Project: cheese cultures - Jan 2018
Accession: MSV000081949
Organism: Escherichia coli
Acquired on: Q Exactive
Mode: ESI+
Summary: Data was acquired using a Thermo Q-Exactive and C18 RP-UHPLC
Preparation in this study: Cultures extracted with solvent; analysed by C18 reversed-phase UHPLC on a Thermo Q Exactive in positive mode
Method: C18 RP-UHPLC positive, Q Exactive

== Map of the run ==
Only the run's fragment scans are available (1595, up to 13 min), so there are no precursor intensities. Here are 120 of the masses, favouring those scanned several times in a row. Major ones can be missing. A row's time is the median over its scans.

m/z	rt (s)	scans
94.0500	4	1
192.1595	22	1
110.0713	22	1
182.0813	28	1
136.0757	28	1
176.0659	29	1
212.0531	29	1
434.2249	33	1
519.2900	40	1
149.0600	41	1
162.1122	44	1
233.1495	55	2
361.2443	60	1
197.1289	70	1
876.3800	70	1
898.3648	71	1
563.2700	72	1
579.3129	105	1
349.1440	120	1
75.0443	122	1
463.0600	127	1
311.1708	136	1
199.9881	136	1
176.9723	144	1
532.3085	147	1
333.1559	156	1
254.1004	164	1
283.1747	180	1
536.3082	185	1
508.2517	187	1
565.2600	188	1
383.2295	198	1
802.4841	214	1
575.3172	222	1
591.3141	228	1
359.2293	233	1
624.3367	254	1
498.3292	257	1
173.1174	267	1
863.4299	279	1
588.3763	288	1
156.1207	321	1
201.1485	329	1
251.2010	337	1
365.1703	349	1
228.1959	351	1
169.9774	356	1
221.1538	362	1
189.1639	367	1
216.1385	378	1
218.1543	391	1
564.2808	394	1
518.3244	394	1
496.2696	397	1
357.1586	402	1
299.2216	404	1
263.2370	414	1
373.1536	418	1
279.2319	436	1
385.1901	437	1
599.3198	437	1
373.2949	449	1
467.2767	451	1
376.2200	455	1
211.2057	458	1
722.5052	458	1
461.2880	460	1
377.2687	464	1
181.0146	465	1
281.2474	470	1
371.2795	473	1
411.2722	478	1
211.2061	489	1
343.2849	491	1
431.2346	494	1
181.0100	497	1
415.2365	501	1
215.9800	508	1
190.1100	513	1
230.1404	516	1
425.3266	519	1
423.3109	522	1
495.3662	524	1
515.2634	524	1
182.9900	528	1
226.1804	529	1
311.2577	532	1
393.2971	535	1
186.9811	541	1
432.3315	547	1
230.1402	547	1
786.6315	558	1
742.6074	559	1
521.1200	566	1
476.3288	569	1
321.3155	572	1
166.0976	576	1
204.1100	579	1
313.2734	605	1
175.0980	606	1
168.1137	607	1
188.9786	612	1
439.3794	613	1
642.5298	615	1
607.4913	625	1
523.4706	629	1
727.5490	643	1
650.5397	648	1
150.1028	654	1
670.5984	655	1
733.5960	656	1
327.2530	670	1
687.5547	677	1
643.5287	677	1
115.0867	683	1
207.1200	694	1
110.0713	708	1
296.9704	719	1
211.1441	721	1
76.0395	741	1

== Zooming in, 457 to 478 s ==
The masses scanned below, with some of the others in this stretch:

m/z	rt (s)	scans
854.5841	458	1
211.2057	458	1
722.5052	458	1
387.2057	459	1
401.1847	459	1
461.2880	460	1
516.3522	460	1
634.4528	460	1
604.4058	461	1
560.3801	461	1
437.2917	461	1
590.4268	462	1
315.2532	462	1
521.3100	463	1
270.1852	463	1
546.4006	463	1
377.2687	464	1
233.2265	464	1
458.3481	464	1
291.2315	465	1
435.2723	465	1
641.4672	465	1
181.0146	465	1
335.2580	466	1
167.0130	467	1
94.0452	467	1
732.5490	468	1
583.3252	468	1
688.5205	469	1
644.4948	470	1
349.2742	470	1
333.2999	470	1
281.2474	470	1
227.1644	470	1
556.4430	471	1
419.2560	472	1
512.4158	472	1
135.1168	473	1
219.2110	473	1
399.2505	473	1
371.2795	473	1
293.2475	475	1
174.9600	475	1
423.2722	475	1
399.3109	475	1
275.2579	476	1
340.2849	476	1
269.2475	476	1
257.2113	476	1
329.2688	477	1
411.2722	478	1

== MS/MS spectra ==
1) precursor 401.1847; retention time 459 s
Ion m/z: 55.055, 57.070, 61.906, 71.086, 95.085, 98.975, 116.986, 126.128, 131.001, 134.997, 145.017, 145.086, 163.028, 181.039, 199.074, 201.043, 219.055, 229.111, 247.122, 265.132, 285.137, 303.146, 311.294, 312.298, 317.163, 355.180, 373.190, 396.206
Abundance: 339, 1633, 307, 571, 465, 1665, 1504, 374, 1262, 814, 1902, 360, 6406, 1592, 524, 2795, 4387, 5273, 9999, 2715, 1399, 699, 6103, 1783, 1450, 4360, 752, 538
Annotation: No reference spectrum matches. No confident formula. Mass differences fit CH2O2 to 355.180. Fragments with one fitting formula: 71.086 C5H11+, 57.070 C4H9+.

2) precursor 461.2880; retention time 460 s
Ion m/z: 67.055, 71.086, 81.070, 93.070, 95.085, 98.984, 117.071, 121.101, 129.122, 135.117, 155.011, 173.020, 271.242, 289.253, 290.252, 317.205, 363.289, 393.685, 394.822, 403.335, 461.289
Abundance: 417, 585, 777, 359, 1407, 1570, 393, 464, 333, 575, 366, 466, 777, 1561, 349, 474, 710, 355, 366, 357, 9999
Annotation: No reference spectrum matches. Candidate ion formulas, none certain: C25H42NaO6+ 0.18. Fragments with one fitting formula: 135.117 C10H15+, 121.101 C9H13+, 95.085 C7H11+, 93.070 C7H9+, 81.070 C6H9+, 71.086 C5H11+, 67.055 C5H7+.

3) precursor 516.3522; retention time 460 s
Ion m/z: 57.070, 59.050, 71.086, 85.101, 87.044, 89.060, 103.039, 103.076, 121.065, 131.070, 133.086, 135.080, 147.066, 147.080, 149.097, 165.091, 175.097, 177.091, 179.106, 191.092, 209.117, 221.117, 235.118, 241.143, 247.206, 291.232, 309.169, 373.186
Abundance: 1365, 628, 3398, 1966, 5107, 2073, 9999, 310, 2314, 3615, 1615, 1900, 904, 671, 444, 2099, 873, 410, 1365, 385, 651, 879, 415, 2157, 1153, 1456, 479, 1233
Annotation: Tentatively CCCCCCCCCc1ccc(OCCOCCOCCOCCOCCOCC(=O)O)cc1 or a related isomer (C27H46O8, [M+NH4]+).
Structure candidates for C27H46O8 [M+NH4]+, most likely first:
  CCCCCCCCCc1ccc(OCCOCCOCCOCCOCCOCC(=O)O)cc1, p=42%
  CCC(C)CCC(CC)c1ccc(OCCOCCOCCOCCOCCOCC(=O)O)cc1, p=8%
  not listed, p=50%
Peak formulas, by exact mass:
  57.070 C4H9+
  59.050 C3H7O+
  71.086 C5H11+
  85.101 C6H13+
  87.044 C4H7O2+
  103.039 C4H7O3+
  121.065 C8H9O+
  131.070 C6H11O3+
  135.080 C9H11O+
  147.066 C6H11O4+
  147.080 C10H11O+
  149.097 C10H13O+
  165.091 C10H13O2+
  175.097 C8H15O4+
  177.091 C11H13O2+
  179.106 C11H15O2+
  209.117 C12H17O3+
  221.117 C13H17O3+
  235.118 C10H19O6+
  241.143 C13H21O4+
  247.206 C17H27O+
  291.232 C19H31O2+
  373.186 C18H29O8+

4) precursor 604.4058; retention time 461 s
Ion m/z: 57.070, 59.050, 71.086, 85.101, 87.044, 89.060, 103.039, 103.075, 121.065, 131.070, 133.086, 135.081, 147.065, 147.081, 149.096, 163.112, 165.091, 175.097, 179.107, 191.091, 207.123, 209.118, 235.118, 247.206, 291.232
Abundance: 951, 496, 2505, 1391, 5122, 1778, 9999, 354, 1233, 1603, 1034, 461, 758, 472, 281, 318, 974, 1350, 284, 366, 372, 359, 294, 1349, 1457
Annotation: Tentatively CCCCCCCCCc1ccc(OCCOCCOCCOCCOCCOCCOCCOCC(=O)O)cc1 or a related isomer (C31H54O10, [M+NH4]+). Class: Phenol ethers.
Structure candidates for C31H54O10 [M+NH4]+, most likely first:
  CCCCCCCCCc1ccc(OCCOCCOCCOCCOCCOCCOCCOCC(=O)O)cc1, p=39%
  CCC(C)CCC(CC)c1ccc(OCCOCCOCCOCCOCCOCCOCCOCC(=O)O)cc1, p=5%
  CCCCCCC(C)(C)c1ccc(OCCOCCOCCOCCOCCOCCOCCOCC(=O)O)cc1 (in silico), p=3%
  not listed, p=53%
Peak formulas, by exact mass:
  57.070 C4H9+
  59.050 C3H7O+
  71.086 C5H11+
  85.101 C6H13+
  87.044 C4H7O2+
  89.060 C4H9O2+
  103.039 C4H7O3+
  121.065 C8H9O+
  131.070 C6H11O3+
  133.086 C6H13O3+
  135.081 C9H11O+
  147.065 C6H11O4+
  147.081 C10H11O+
  165.091 C10H13O2+
  175.097 C8H15O4+
  247.206 C17H27O+
  291.232 C19H31O2+

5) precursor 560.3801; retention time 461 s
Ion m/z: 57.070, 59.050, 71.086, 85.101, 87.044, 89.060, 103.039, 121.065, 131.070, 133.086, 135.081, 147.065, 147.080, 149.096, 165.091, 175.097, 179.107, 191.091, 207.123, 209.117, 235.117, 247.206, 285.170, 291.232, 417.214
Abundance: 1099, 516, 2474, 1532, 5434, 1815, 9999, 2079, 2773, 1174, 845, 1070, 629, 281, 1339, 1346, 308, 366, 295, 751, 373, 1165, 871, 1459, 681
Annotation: Tentatively CCCCCCCCCc1ccc(OCCOCCOCCOCCOCCOCCOCC(=O)O)cc1 or a related isomer (C29H50O9, [M+NH4]+).
Structure candidates for C29H50O9 [M+NH4]+, most likely first:
  CCCCCCCCCc1ccc(OCCOCCOCCOCCOCCOCCOCC(=O)O)cc1, p=36%
  CCC(C)CCC(CC)c1ccc(OCCOCCOCCOCCOCCOCCOCC(=O)O)cc1, p=8%
  not listed, p=56%
Peak formulas, by exact mass:
  57.070 C4H9+
  59.050 C3H7O+
  71.086 C5H11+
  85.101 C6H13+
  87.044 C4H7O2+
  89.060 C4H9O2+
  103.039 C4H7O3+
  121.065 C8H9O+
  131.070 C6H11O3+
  133.086 C6H13O3+
  135.081 C9H11O+
  147.065 C6H11O4+
  147.080 C10H11O+
  165.091 C10H13O2+
  175.097 C8H15O4+
  209.117 C12H17O3+
  247.206 C17H27O+
  285.170 C15H25O5+
  291.232 C19H31O2+
  417.214 C20H33O9+

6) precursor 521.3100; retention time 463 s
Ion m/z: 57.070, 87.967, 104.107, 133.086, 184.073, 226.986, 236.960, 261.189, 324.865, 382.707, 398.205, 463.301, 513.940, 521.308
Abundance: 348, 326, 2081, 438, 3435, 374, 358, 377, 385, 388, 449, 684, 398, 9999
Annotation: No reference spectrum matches. No confident formula. Fragments with one fitting formula: 104.107 C5H14NO+, 57.070 C4H9+. Possible markers: 104.107 (choline).

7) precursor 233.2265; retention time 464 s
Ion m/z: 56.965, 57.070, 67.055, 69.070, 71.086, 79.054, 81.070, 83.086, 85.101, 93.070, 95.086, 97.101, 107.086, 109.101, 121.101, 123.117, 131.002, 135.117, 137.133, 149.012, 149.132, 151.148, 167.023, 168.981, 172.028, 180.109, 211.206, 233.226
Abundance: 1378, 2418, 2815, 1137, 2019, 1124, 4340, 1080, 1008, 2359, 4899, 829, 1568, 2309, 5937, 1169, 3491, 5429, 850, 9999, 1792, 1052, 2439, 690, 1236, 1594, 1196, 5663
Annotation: Tentative composition C17H29+.
Peak formulas, by exact mass:
  57.070 C4H9+
  67.055 C5H7+
  69.070 C5H9+
  71.086 C5H11+
  79.054 C6H7+
  81.070 C6H9+
  83.086 C6H11+
  85.101 C6H13+
  93.070 C7H9+
  95.086 C7H11+
  97.101 C7H13+
  107.086 C8H11+
  109.101 C8H13+
  121.101 C9H13+
  123.117 C9H15+
  135.117 C10H15+ (C7H14 lost)
  137.133 C10H17+ (C7H12 lost)
  149.132 C11H17+ (C6H12 lost)
  151.148 C11H19+ (C6H10 lost)
  233.226 C17H29+ precursor

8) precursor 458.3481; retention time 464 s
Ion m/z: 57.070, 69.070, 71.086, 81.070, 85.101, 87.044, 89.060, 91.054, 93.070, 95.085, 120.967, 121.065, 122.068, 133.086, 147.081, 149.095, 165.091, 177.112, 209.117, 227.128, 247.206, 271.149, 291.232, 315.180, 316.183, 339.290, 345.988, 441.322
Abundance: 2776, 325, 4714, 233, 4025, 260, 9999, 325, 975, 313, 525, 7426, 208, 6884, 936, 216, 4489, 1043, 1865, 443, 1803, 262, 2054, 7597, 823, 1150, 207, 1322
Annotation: Ion C25H48NO6+, likely [M+NH4]+ of C25H44O6; structure open. Class: Benzene and substituted derivatives.
Structure candidates for C25H44O6 [M+NH4]+, most likely first:
  CCCCCCC(C)(C)c1ccc(OCCOCCOCCOCCOCCO)cc1, p=28%
  CCCCCCCCCc1ccc(OCCOCCOCCOCCOCCO)cc1, p=14%
  not listed, p=58%
Peak formulas, by exact mass:
  57.070 C4H9+
  71.086 C5H11+
  85.101 C6H13+
  93.070 C7H9+
  121.065 C8H9O+
  147.081 C10H11O+
  165.091 C10H13O2+
  209.117 C12H17O3+
  227.128 C12H19O4+
  247.206 C17H27O+
  315.180 C16H27O6+
  339.290 C21H39O3+
  441.322 C25H45O6+ (NH3 lost)

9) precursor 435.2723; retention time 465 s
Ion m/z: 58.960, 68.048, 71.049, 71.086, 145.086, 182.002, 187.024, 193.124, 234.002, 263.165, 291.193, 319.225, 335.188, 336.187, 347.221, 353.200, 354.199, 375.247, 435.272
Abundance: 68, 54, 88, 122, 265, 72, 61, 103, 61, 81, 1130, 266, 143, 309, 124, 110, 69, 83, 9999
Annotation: Tentative composition C23H40NaO6+.
Peak formulas, by exact mass:
  71.049 C4H7O+
  71.086 C5H11+
  145.086 C7H13O3+
  187.024 C7H7O6+
  263.165 C16H23O3+
  291.193 C16H28NaO3+
  319.225 C18H32NaO3+
  435.272 C23H40NaO6+ precursor

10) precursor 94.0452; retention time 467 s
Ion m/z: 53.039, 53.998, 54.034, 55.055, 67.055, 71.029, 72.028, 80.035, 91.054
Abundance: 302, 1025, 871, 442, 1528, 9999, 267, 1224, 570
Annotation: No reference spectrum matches. No confident formula.

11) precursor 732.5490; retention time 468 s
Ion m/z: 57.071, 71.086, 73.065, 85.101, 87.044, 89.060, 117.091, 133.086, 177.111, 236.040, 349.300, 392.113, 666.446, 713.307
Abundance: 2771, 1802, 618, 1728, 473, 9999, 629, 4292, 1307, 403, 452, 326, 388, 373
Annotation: Tentatively CCCCCCCCCCCCOCCOCCOCCOCCOCCOCCOCCOCCOCCOCCOCCOCCO or a related isomer (C36H74O13, [M+NH4]+). Class: Organooxygen compounds.
Peak formulas, by exact mass:
  57.071 C4H9+
  71.086 C5H11+
  73.065 C4H9O+
  85.101 C6H13+
  87.044 C4H7O2+
  89.060 C4H9O2+
  117.091 C6H13O2+
  133.086 C6H13O3+
  177.111 C8H17O4+
  236.040 C7H10NO8+

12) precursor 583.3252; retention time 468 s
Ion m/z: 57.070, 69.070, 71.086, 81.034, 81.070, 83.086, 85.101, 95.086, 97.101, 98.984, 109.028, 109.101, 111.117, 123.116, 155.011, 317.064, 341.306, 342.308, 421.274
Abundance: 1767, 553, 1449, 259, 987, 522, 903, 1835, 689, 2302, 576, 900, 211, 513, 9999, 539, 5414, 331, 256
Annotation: Likely the lipid LPI 18:0 (C27H53O12P, [M+H-H2O]+).
Peak formulas, by exact mass:
  57.070 C4H9+
  69.070 C5H9+
  71.086 C5H11+
  81.070 C6H9+
  83.086 C6H11+
  85.101 C6H13+
  95.086 C7H11+
  97.101 C7H13+
  98.984 H4O4P+
  109.028 C6H5O2+
  109.101 C8H13+
  123.116 C9H15+
  155.011 C3H8O5P+
  317.064 C9H18O10P+
  341.306 C21H41O3+

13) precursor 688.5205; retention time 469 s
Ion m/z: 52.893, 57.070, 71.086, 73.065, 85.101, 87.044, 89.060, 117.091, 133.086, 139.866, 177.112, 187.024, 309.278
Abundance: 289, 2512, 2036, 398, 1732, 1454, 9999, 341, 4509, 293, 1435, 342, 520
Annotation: Tentatively CCCCCCCCCCCCOCCOCCOCCOCCOCCOCCOCCOCCOCCOCCOCCO or a related isomer (C34H70O12, [M+NH4]+). Class: Organooxygen compounds.
Peak formulas, by exact mass:
  57.070 C4H9+
  71.086 C5H11+
  85.101 C6H13+
  87.044 C4H7O2+
  89.060 C4H9O2+
  133.086 C6H13O3+
  177.112 C8H17O4+
  309.278 C20H37O2+

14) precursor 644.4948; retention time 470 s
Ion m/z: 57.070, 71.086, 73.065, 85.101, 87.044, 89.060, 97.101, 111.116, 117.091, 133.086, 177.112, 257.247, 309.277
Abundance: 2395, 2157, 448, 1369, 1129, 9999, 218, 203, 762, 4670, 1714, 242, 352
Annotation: Tentatively CCCCCCCCCCCCOCCOCCOCCOCCOCCOCCOCCOCCOCCOCCO or a related isomer (C32H66O11, [M+NH4]+). Class: Organooxygen compounds.
Peak formulas, by exact mass:
  57.070 C4H9+
  71.086 C5H11+
  73.065 C4H9O+
  85.101 C6H13+
  87.044 C4H7O2+
  89.060 C4H9O2+
  117.091 C6H13O2+
  133.086 C6H13O3+
  177.112 C8H17O4+

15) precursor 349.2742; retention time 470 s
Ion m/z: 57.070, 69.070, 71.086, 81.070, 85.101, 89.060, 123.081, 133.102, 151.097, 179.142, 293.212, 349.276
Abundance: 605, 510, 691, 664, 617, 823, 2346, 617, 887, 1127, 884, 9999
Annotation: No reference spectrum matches. No confident formula. Mass differences fit C4H8 to 293.212. Fragments with one fitting formula: 133.102 C10H13+, 123.081 C8H11O+, 89.060 C4H9O2+, 85.101 C6H13+, 81.070 C6H9+, 71.086 C5H11+, 69.070 C5H9+, 57.070 C4H9+. Possible markers: 89.060 (polyethylene glycol unit).

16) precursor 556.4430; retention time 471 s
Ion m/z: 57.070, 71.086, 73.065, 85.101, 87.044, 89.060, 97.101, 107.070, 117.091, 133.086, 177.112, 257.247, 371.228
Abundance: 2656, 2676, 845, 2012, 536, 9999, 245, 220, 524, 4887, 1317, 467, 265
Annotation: Likely Octaethylene glycol monododecyl ether, CCCCCCCCCCCCOCCOCCOCCOCCOCCOCCOCCOCCO or a close isomer (C28H58O9, [M+NH4]+). Class: Organooxygen compounds.
Peak formulas, by exact mass:
  57.070 C4H9+
  71.086 C5H11+
  73.065 C4H9O+
  85.101 C6H13+
  87.044 C4H7O2+
  89.060 C4H9O2+
  117.091 C6H13O2+
  133.086 C6H13O3+
  177.112 C8H17O4+
  257.247 C16H33O2+

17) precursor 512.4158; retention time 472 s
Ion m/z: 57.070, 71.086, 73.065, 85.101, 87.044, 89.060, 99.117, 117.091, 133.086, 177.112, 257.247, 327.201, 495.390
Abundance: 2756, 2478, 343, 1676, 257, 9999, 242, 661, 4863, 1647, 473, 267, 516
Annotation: Tentatively Dodecylheptaglycol, CCCCCCCCCCCCOCCOCCOCCOCCOCCOCCOCCO or a related isomer (C26H54O8, [M+NH4]+). Class: Organooxygen compounds.
Peak formulas, by exact mass:
  57.070 C4H9+
  71.086 C5H11+
  85.101 C6H13+
  89.060 C4H9O2+
  117.091 C6H13O2+
  133.086 C6H13O3+
  177.112 C8H17O4+
  257.247 C16H33O2+
  495.390 C26H55O8+ (NH3 lost)

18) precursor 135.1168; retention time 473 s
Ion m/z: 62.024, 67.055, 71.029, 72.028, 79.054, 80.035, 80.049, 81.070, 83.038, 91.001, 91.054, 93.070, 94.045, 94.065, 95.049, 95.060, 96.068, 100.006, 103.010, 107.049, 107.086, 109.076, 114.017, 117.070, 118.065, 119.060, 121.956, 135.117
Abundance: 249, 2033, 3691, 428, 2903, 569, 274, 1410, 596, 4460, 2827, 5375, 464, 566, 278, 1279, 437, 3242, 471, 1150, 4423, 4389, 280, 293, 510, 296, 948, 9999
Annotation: The ion is C10H15+.

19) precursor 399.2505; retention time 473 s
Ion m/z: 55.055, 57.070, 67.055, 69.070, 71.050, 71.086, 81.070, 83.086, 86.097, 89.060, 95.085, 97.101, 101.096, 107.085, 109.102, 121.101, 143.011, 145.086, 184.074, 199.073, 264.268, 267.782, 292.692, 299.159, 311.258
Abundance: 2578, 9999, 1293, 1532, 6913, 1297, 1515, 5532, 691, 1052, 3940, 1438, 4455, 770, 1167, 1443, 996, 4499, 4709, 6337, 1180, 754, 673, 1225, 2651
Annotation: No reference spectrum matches. Candidate ion formulas, none certain: C18H40O7P+ 0.40; C23H36NaO4+ 0.10. Fragments with one fitting formula: 145.086 C7H13O3+, 121.101 C9H13+, 109.102 C8H13+, 107.085 C8H11+, 101.096 C6H13O+, 97.101 C7H13+, 95.085 C7H11+, 89.060 C4H9O2+, 86.097 C5H12N+, 83.086 C6H11+, 81.070 C6H9+, 71.086 C5H11+, 71.050 C4H7O+, 69.070 C5H9+, 67.055 C5H7+, 57.070 C4H9+, 55.055 C4H7+.

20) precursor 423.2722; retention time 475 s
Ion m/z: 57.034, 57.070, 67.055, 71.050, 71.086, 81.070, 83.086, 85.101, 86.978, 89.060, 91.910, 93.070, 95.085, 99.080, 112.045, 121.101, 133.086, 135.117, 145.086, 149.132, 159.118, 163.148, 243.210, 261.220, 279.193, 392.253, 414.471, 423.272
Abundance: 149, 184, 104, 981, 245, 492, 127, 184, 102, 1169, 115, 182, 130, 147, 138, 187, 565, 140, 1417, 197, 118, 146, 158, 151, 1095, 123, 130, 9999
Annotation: Tentative composition C22H40NaO6+. Another ion of the same compound would help confirm this.
Peak formulas, by exact mass:
  57.034 C3H5O+
  57.070 C4H9+
  67.055 C5H7+
  71.050 C4H7O+
  71.086 C5H11+
  81.070 C6H9+
  83.086 C6H11+
  85.101 C6H13+
  93.070 C7H9+
  95.085 C7H11+
  99.080 C6H11O+
  121.101 C9H13+
  135.117 C10H15+
  145.086 C7H13O3+
  149.132 C11H17+
  159.118 C12H15+
  163.148 C12H19+
  261.220 C16H30NaO+
  279.193 C15H28NaO3+
  423.272 C22H40NaO6+ precursor

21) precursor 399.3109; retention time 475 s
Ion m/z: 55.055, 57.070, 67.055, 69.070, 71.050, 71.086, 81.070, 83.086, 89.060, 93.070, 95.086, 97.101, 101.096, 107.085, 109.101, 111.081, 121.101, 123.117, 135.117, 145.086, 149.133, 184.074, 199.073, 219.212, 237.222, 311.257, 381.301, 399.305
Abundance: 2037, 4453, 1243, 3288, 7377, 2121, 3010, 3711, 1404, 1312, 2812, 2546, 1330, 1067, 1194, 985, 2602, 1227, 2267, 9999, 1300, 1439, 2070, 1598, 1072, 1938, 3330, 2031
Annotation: Ion C23H43O5+, likely [M+H]+ of C23H42O5; structure open. Class: Glycerolipids.
Peak formulas, by exact mass:
  55.055 C4H7+
  57.070 C4H9+
  67.055 C5H7+
  69.070 C5H9+
  71.050 C4H7O+
  71.086 C5H11+
  81.070 C6H9+
  83.086 C6H11+
  93.070 C7H9+
  95.086 C7H11+
  97.101 C7H13+
  101.096 C6H13O+
  107.085 C8H11+
  109.101 C8H13+
  111.081 C7H11O+
  121.101 C9H13+
  123.117 C9H15+
  135.117 C10H15+
  145.086 C7H13O3+
  149.133 C11H17+
  237.222 C16H29O+
  311.257 C19H35O3+ (C4H8O2 lost)
  381.301 C23H41O4+ (H2O lost)

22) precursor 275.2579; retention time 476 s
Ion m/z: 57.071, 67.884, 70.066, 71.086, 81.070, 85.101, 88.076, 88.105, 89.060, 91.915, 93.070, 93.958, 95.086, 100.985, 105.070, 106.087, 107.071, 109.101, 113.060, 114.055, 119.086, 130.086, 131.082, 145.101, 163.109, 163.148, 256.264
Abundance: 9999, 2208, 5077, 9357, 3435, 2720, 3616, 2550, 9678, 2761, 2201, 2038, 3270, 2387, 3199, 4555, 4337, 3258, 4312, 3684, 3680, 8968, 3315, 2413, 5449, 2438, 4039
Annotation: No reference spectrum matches. No confident formula. Fragments with one fitting formula: 107.071 C4H11O3+, 89.060 C4H9O2+, 85.101 C6H13+, 71.086 C5H11+, 70.066 C4H8N+, 57.071 C4H9+. Possible markers: 89.060 (polyethylene glycol unit), 70.066 (proline immonium).

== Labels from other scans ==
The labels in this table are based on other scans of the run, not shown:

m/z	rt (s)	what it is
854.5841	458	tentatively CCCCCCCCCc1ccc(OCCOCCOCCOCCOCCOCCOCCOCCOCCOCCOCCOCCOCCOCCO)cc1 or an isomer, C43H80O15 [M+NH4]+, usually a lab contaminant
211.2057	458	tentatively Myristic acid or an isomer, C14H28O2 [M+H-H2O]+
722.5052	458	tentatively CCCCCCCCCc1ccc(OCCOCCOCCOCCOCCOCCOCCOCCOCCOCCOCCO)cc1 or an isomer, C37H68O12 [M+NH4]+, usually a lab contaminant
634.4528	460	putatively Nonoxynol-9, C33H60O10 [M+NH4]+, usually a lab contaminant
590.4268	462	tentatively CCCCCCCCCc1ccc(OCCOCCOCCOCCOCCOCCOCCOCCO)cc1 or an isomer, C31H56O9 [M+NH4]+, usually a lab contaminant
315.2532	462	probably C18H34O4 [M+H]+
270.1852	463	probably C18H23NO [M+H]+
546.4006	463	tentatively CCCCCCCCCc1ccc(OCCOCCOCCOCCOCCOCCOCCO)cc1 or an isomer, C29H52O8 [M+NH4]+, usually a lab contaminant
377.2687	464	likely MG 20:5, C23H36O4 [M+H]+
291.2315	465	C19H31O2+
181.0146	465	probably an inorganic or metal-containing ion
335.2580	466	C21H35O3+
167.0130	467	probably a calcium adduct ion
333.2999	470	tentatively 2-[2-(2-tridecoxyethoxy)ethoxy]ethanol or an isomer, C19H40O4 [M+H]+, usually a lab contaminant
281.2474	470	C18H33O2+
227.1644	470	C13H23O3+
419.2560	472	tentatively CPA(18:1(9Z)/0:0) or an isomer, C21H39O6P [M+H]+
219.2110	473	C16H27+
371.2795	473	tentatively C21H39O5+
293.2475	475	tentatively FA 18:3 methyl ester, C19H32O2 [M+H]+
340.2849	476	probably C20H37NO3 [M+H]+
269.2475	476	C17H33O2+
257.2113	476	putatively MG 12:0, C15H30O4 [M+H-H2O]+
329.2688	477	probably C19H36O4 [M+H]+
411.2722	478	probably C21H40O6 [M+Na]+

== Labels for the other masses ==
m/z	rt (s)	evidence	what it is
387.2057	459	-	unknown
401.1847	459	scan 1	unknown
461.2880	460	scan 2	unknown
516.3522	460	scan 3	tentatively CCCCCCCCCc1ccc(OCCOCCOCCOCCOCCOCC(=O)O)cc1 or an isomer, C27H46O8 [M+NH4]+, usually a lab contaminant
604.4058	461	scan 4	tentatively CCCCCCCCCc1ccc(OCCOCCOCCOCCOCCOCCOCCOCC(=O)O)cc1 or an isomer, C31H54O10 [M+NH4]+, usually a lab contaminant
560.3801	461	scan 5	tentatively CCCCCCCCCc1ccc(OCCOCCOCCOCCOCCOCCOCC(=O)O)cc1 or an isomer, C29H50O9 [M+NH4]+, usually a lab contaminant
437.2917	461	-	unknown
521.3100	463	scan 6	unknown
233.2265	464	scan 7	tentatively C17H29+
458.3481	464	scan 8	probably C25H44O6 [M+NH4]+, in a PEG-type series, so probably a contaminant
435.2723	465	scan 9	tentatively C23H40NaO6+
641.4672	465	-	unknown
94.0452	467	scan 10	unknown
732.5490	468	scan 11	tentatively CCCCCCCCCCCCOCCOCCOCCOCCOCCOCCOCCOCCOCCOCCOCCOCCO or an isomer, C36H74O13 [M+NH4]+, usually a lab contaminant
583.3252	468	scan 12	likely LPI 18:0, C27H53O12P [M+H-H2O]+
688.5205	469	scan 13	tentatively CCCCCCCCCCCCOCCOCCOCCOCCOCCOCCOCCOCCOCCOCCOCCO or an isomer, C34H70O12 [M+NH4]+, usually a lab contaminant
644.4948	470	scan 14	tentatively CCCCCCCCCCCCOCCOCCOCCOCCOCCOCCOCCOCCOCCOCCO or an isomer, C32H66O11 [M+NH4]+, usually a lab contaminant
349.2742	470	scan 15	unknown
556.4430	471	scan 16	likely Octaethylene glycol monododecyl ether or an isomer, C28H58O9 [M+NH4]+, usually a lab contaminant
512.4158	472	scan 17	tentatively Dodecylheptaglycol or an isomer, C26H54O8 [M+NH4]+, usually a lab contaminant
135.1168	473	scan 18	probably C10H15+
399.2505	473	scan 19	unknown
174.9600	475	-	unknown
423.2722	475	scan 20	tentatively C22H40NaO6+
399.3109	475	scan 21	probably C23H42O5 [M+H]+
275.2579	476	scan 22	unknown